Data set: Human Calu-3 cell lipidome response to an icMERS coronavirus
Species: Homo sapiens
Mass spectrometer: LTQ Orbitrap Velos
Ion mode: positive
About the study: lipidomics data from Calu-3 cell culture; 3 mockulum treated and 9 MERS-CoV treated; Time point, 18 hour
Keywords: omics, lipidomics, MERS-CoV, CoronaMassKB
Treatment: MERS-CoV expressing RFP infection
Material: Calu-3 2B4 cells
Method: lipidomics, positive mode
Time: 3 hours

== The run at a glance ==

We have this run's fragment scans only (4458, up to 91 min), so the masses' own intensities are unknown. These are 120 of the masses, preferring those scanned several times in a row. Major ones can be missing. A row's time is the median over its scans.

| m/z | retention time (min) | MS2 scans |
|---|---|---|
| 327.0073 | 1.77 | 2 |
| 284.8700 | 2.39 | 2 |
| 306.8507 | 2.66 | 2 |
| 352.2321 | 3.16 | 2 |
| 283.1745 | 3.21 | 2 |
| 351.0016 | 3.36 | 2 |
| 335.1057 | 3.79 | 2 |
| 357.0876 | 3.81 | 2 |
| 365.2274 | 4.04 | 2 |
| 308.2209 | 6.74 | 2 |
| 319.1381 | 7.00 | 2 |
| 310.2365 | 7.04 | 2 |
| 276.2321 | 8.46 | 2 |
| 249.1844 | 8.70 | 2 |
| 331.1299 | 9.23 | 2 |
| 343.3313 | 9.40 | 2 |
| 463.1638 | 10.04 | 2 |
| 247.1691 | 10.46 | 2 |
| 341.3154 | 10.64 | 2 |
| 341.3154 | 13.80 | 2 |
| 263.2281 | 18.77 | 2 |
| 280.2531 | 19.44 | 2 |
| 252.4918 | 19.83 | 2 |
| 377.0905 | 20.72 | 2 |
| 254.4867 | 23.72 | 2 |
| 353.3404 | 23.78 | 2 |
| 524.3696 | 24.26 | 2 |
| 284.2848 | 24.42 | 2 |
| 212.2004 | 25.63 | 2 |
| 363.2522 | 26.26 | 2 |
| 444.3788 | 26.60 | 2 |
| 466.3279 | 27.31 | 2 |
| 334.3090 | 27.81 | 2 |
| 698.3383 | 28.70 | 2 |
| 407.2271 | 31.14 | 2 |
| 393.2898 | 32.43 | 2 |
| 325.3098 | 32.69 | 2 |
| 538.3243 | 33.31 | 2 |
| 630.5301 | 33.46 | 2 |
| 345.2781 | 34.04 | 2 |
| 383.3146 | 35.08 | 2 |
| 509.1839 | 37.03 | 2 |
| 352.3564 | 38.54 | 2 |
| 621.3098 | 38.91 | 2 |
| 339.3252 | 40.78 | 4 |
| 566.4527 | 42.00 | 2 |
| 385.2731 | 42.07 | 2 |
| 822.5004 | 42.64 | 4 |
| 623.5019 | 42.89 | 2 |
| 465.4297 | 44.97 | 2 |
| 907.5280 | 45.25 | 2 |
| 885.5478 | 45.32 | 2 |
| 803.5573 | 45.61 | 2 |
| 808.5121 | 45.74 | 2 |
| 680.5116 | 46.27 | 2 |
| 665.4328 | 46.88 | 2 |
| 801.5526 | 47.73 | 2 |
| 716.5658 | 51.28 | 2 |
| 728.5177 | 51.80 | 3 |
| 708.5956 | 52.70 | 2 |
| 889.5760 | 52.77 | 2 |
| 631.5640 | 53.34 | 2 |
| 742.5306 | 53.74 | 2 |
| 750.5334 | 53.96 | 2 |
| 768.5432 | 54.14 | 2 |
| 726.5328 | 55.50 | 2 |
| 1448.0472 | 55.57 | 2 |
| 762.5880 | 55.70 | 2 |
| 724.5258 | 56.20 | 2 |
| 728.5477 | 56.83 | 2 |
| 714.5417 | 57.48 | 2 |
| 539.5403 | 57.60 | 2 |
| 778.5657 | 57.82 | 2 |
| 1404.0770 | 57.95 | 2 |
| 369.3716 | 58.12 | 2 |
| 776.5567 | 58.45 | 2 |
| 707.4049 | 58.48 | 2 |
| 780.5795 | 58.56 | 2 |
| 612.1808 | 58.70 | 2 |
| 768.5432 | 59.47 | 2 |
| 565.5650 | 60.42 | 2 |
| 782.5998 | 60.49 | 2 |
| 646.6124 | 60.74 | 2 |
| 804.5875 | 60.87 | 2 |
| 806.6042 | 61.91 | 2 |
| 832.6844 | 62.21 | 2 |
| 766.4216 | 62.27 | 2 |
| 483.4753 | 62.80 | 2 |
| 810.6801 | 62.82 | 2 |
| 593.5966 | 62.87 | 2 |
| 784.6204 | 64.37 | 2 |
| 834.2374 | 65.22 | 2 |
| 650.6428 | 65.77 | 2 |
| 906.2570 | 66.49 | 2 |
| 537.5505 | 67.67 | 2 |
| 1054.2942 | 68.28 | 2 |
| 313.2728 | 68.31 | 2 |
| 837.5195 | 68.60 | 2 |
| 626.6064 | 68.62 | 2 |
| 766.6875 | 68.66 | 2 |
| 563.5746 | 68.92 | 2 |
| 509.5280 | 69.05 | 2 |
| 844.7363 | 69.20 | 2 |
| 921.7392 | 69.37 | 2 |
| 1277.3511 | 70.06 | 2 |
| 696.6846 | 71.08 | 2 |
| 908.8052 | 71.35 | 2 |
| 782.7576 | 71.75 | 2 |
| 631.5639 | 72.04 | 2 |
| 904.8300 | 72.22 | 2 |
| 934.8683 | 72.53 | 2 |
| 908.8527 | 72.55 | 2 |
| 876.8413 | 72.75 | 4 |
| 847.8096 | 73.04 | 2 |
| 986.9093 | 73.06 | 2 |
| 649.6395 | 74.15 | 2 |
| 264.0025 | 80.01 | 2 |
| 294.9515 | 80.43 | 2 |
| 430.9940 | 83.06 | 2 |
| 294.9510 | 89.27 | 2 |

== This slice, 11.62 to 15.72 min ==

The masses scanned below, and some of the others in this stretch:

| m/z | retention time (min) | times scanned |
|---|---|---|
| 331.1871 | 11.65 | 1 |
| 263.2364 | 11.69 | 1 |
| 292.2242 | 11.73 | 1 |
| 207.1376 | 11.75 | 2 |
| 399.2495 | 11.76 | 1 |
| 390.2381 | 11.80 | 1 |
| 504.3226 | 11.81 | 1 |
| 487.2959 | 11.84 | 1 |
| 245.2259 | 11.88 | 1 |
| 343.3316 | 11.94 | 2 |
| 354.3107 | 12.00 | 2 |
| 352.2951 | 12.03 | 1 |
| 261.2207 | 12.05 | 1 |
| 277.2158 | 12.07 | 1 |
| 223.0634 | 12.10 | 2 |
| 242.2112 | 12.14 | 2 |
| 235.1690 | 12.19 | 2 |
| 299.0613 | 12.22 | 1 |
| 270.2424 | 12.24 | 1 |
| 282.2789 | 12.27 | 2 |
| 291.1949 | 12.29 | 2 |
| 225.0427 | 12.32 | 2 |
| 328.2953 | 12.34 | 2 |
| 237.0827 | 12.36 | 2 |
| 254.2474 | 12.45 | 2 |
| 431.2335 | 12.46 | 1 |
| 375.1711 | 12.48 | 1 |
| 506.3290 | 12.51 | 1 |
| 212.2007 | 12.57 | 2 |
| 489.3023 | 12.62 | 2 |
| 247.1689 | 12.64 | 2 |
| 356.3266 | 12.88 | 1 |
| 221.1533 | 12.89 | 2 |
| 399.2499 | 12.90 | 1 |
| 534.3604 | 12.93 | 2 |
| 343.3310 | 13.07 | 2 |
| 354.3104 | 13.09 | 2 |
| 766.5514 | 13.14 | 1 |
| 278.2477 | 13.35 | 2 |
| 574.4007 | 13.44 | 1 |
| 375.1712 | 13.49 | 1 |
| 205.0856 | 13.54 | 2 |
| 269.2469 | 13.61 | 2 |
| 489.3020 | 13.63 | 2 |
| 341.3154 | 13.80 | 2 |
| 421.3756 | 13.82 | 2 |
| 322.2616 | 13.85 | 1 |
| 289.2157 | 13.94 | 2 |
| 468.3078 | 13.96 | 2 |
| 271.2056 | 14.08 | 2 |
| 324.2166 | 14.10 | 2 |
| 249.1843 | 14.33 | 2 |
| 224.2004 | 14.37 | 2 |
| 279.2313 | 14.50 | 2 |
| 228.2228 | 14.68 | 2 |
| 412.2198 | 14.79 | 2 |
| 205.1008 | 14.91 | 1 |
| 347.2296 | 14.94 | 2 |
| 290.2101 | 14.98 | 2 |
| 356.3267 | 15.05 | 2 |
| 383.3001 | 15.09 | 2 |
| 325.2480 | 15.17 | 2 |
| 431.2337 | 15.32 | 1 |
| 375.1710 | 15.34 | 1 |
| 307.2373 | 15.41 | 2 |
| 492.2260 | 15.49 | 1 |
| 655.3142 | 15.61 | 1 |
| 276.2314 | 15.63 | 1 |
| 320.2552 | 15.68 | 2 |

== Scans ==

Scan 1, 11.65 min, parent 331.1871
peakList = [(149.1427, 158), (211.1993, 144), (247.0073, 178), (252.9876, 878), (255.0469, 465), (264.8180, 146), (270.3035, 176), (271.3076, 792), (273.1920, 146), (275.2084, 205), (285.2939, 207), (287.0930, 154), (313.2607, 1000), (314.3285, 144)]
Ion formula probably C18H28NaO4+. A better scan would help confirm this.

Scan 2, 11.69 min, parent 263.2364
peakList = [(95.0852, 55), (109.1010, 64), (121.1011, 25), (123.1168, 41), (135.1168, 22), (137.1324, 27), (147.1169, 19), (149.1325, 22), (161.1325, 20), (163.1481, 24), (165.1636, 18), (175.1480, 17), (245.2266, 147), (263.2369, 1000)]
Composition C18H31O+; not identified further. Likely class: Fatty Acyls.
Fragment ions:
263.2369 C18H31O+ precursor
245.2266 C18H29+ (loss of H2O)
175.1480 C13H19+ (loss of C5H12O)
165.1636 C12H21+ (loss of C6H10O)
163.1481 C12H19+
161.1325 C12H17+
149.1325 C11H17+
147.1169 C11H15+
137.1324 C10H17+
135.1168 C10H15+
123.1168 C9H15+
121.1011 C9H13+
109.1010 C8H13+
95.0852 C7H11+

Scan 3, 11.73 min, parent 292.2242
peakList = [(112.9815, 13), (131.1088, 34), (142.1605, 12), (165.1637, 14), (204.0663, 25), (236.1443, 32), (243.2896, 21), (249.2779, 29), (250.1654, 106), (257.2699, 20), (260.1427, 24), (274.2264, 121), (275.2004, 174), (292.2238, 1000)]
Composition C16H31NNaO2+; not identified further. Another ion of the same compound would help confirm this.

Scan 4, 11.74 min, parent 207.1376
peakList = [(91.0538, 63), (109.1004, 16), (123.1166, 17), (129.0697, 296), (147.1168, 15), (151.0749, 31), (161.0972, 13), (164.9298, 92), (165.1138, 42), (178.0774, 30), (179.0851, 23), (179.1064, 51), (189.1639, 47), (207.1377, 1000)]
Composition C13H19O2+; not identified further.
Fragment ions:
207.1377 C13H19O2+ precursor
179.1064 C11H15O2+ (loss of C2H4)
151.0749 C9H11O2+ (loss of C4H8)
147.1168 C11H15+ (loss of C2H4O2)
129.0697 C10H9+
123.1166 C9H15+ (loss of C4H4O2)
109.1004 C8H13+ (loss of C5H6O2)
91.0538 C7H7+

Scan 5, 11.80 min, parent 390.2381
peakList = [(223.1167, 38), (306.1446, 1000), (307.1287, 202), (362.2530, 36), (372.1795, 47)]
Candidate ion formulas, none certain: C21H32N3O4+ 0.62. If right, neutral C21H31N3O4, [M+H]+.

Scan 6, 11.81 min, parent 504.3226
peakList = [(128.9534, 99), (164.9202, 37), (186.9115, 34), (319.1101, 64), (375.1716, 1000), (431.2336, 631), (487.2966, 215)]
Ion formula probably C29H47NO4P+.
Fragment ions:
487.2966 C29H44O4P+ (loss of NH3)
431.2336 C25H36O4P+ (loss of C4H11N)
375.1716 C21H28O4P+
319.1101 C17H20O4P+
Possible structures for C29H43O4P [M+NH4]+ (probability):
CC(C)(C)c1cc2c(c(C(C)(C)C)c1)OP(=O)(O)Oc1c(cc(C(C)(C)C)cc1C(C)(C)C)C2: 0.47
other: 0.53

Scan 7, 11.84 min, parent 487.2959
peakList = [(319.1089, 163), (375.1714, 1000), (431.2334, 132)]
Tentatively CC(C)(C)c1cc2c(c(C(C)(C)C)c1)OP(=O)(O)Oc1c(cc(C(C)(C)C)cc1C(C)(C)C)C2 (C29H43O4P, [M+H]+). Likely class: Organic phosphoric acids and derivatives.
Fragment ions:
431.2334 C25H36O4P+ (loss of C4H8)
375.1714 C21H28O4P+
319.1089 C17H20O4P+
Possible structures for C29H43O4P [M+H]+ (probability):
CC(C)(C)c1cc2c(c(C(C)(C)C)c1)OP(=O)(O)Oc1c(cc(C(C)(C)C)cc1C(C)(C)C)C2: 0.53
CC(C)(C)c1ccc2c(C(C)(C)C)c1Cc1c(C(C)(C)C)ccc(c1C(C)(C)C)OP(=O)(O)O2: 0.04
COP1(=O)Oc2c(cc(C(C)(C)C)cc2C(C)(C)C)-c2cc(C(C)(C)C)cc(C(C)(C)C)c2O1: 0.04
CC(C)(C)c1cc2c(c(C(C)(C)C)c1)Cc1c(cc(C(C)(C)C)cc1C(C)(C)C)OP(=O)(O)O2: 0.04
other: 0.35

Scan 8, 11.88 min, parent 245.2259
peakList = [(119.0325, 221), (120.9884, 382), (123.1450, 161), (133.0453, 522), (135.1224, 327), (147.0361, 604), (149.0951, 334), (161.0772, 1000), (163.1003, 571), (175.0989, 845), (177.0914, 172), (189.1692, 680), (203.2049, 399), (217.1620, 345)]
Composition C18H29+; not identified further. A better scan would help confirm this. Much of the strong signal is not assigned to this ion.

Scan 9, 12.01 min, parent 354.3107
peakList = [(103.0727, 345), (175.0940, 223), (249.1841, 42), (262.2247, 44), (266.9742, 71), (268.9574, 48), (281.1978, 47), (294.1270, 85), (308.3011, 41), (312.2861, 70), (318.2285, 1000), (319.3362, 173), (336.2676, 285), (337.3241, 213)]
Reads as siloxane background ion. A better scan would help confirm this.

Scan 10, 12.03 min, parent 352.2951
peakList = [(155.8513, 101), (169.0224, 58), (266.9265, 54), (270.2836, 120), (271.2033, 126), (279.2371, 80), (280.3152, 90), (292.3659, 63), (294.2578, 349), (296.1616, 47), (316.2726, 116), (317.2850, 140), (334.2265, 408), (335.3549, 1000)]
Ion formula probably C20H38N3O2+. A better scan would help confirm this.

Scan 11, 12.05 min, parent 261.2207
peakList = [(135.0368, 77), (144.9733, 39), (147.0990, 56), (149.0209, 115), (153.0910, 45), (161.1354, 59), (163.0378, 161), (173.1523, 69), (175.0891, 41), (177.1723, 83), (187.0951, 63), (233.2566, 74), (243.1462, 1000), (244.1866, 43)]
Composition C18H29O+; not identified further. A better scan would help confirm this. Much of the strong signal is not assigned to this ion.

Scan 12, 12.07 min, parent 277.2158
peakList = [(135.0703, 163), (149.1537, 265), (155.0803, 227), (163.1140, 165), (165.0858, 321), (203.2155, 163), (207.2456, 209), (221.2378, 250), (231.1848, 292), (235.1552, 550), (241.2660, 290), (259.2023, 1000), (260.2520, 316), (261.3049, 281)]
Composition C18H29O2+; not identified further. A better scan would help confirm this.

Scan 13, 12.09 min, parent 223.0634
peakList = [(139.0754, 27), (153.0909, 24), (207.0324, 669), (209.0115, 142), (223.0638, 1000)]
Reads as siloxane background ion.

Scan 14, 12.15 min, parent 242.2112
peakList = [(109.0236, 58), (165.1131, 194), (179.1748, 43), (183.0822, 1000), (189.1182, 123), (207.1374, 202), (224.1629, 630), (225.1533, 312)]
Ion formula probably C14H28NO2+. A better scan would help confirm this. Much of the strong signal is not assigned to this ion.

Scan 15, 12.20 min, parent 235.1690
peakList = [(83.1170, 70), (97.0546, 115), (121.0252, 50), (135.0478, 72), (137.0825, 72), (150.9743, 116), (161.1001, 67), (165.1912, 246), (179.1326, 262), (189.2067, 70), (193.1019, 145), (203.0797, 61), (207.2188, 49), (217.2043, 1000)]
Composition C15H23O2+; not identified further. A better scan would help confirm this. Much of the strong signal is not assigned to this ion.

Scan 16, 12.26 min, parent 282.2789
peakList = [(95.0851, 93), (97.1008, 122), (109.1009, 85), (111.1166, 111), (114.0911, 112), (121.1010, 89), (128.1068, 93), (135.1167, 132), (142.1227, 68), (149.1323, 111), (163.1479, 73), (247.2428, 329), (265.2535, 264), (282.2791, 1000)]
A weak lead: FA 18:1 amide, C18H35NO, [M+H]+.
Fragment ions:
282.2791 C18H36NO+ precursor
247.2428 C18H31+ (loss of H2O + NH3)
149.1323 C11H17+
142.1227 C8H16NO+
135.1167 C10H15+
128.1068 C7H14NO+
121.1010 C9H13+
114.0911 C6H12NO+
111.1166 C8H15+
109.1009 C8H13+
97.1008 C7H13+
95.0851 C7H11+

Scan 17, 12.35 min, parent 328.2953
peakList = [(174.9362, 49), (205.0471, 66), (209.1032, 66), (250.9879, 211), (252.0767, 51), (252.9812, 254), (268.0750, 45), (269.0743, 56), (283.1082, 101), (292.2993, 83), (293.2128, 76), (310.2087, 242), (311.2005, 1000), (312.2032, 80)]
Ion formula probably C18H38N3O2+. A better scan would help confirm this. Much of the strong signal is not assigned to this ion.

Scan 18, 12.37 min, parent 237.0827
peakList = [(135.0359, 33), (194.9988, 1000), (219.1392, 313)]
Reads as inorganic or metal-containing ion. A better scan would help confirm this.

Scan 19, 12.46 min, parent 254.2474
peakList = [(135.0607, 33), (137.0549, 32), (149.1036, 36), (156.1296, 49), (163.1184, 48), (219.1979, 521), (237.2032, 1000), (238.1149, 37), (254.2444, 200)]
Composition C16H32NO+; not identified further. A better scan would help confirm this. Much of the strong signal is not assigned to this ion.

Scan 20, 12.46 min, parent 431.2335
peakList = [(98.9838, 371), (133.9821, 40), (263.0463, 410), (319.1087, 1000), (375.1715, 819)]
Precursor loses C4H8 to 375.1715. Candidate ion formulas, none certain: C25H36O4P+ 0.45.

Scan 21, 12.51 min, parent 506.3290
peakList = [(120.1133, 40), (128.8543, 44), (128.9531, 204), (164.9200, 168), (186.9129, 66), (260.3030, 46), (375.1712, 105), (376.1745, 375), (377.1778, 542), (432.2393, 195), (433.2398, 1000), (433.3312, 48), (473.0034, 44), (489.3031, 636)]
Precursor loses NH3 to 489.3031. Candidate ion formulas, none certain: C29H48NO4S+ 0.49.

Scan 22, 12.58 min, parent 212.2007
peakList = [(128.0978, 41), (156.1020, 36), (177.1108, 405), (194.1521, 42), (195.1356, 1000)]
Composition C13H26NO+; not identified further. A better scan would help confirm this. Much of the strong signal is not assigned to this ion.

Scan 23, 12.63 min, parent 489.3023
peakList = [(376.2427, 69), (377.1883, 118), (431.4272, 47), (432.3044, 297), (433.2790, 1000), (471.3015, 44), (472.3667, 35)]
Ion formula probably C29H44O4P+. What was isolated is the M+2 isotope of that ion.

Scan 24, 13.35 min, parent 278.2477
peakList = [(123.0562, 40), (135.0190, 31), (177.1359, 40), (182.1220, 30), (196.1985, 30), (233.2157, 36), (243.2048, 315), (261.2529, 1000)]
Composition C18H32NO+; not identified further. A better scan would help confirm this. Much of the strong signal is not assigned to this ion.

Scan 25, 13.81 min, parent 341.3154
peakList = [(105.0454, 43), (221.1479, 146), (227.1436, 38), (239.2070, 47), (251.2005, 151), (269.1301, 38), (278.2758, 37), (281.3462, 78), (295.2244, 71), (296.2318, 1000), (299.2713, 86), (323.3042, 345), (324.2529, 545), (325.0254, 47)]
Ion formula probably C20H41N2O2+.

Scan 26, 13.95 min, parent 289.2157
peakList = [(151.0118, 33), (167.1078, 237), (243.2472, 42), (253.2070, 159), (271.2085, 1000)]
Composition C19H29O2+; not identified further. A better scan would help confirm this.

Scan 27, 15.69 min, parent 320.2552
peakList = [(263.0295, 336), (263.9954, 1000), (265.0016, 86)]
Ion formula probably C18H35NNaO2+. Another ion of the same compound would help confirm this.

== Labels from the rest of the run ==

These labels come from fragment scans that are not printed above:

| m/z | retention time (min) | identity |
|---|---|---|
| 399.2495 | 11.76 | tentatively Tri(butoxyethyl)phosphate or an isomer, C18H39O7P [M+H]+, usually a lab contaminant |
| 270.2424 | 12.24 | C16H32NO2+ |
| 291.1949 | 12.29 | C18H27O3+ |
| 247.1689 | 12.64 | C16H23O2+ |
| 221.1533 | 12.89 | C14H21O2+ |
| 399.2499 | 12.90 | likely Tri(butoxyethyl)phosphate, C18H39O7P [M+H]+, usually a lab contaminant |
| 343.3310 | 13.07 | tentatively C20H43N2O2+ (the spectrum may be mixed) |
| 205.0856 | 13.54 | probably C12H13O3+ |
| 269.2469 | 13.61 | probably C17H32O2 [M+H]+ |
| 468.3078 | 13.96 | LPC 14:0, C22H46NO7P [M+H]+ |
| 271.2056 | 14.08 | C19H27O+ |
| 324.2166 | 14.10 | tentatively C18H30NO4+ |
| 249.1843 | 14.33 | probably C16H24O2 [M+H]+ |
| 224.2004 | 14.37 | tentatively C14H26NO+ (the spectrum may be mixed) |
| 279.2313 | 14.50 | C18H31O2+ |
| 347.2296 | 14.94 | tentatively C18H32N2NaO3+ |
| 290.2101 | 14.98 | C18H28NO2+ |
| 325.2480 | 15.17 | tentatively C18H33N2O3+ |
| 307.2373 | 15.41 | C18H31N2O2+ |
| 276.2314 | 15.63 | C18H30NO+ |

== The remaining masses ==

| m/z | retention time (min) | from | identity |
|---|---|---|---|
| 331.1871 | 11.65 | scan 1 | tentatively C18H28NaO4+ |
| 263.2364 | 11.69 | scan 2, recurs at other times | C18H31O+ (perhaps background, or a peak's tail) |
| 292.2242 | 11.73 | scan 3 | probably C16H31NNaO2+ |
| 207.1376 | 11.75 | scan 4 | C13H19O2+ |
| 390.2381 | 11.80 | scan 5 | unknown |
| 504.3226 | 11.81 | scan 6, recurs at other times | tentatively C29H47NO4P+ (perhaps background, or a peak's tail) |
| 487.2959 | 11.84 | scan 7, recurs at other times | tentatively CC(C)(C)c1cc2c(c(C(C)(C)C)c1)OP(=O)(O)Oc1c(cc(C(C)(C)C)cc1C(C)(C)C)C2, C29H43O4P [M+H]+, usually a lab contaminant (perhaps background, or a peak's tail) |
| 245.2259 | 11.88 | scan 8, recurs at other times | probably C18H29+ (the spectrum may be mixed) (perhaps background, or a peak's tail) |
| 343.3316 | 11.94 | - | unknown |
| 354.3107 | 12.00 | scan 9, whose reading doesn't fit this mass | unknown |
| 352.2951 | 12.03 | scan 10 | tentatively C20H38N3O2+ |
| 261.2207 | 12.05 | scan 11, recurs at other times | probably C18H29O+ (the spectrum may be mixed) (perhaps background, or a peak's tail) |
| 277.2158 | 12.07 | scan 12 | probably C18H29O2+ |
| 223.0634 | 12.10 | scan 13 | probably a siloxane background ion |
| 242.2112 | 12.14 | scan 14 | tentatively C14H28NO2+ (the spectrum may be mixed) |
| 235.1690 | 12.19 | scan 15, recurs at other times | probably C15H23O2+ (the spectrum may be mixed) (perhaps background, or a peak's tail) |
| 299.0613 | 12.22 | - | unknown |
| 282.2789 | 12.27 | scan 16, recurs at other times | tentatively FA 18:1 amide, C18H35NO [M+H]+, usually a lab contaminant (perhaps background, or a peak's tail) |
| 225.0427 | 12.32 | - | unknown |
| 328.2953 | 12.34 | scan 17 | tentatively C18H38N3O2+ (the spectrum may be mixed) |
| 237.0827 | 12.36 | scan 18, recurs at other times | probably an inorganic or metal-containing ion (perhaps background, or a peak's tail) |
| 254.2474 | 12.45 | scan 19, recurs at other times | probably C16H32NO+ (the spectrum may be mixed) (perhaps background, or a peak's tail) |
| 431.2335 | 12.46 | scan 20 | unknown |
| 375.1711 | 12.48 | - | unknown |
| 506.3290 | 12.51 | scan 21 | unknown |
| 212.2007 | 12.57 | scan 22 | probably C13H26NO+ (the spectrum may be mixed) |
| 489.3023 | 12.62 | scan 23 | perhaps an isotope peak of C29H44O4P+ |
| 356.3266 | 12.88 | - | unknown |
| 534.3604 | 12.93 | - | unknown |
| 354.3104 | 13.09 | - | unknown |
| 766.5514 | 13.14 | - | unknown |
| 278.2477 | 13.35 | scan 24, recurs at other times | probably C18H32NO+ (the spectrum may be mixed) (perhaps background, or a peak's tail) |
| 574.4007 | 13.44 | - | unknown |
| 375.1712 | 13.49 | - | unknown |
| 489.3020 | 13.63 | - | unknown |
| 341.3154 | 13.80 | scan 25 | tentatively C20H41N2O2+ |
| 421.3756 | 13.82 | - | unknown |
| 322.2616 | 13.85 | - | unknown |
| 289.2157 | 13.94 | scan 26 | probably C19H29O2+ |
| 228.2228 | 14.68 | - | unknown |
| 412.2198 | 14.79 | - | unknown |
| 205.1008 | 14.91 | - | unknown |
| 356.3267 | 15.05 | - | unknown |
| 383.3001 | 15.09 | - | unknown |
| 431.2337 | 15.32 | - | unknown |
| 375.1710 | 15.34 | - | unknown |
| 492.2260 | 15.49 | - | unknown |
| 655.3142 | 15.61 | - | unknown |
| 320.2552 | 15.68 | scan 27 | tentatively C18H35NNaO2+ |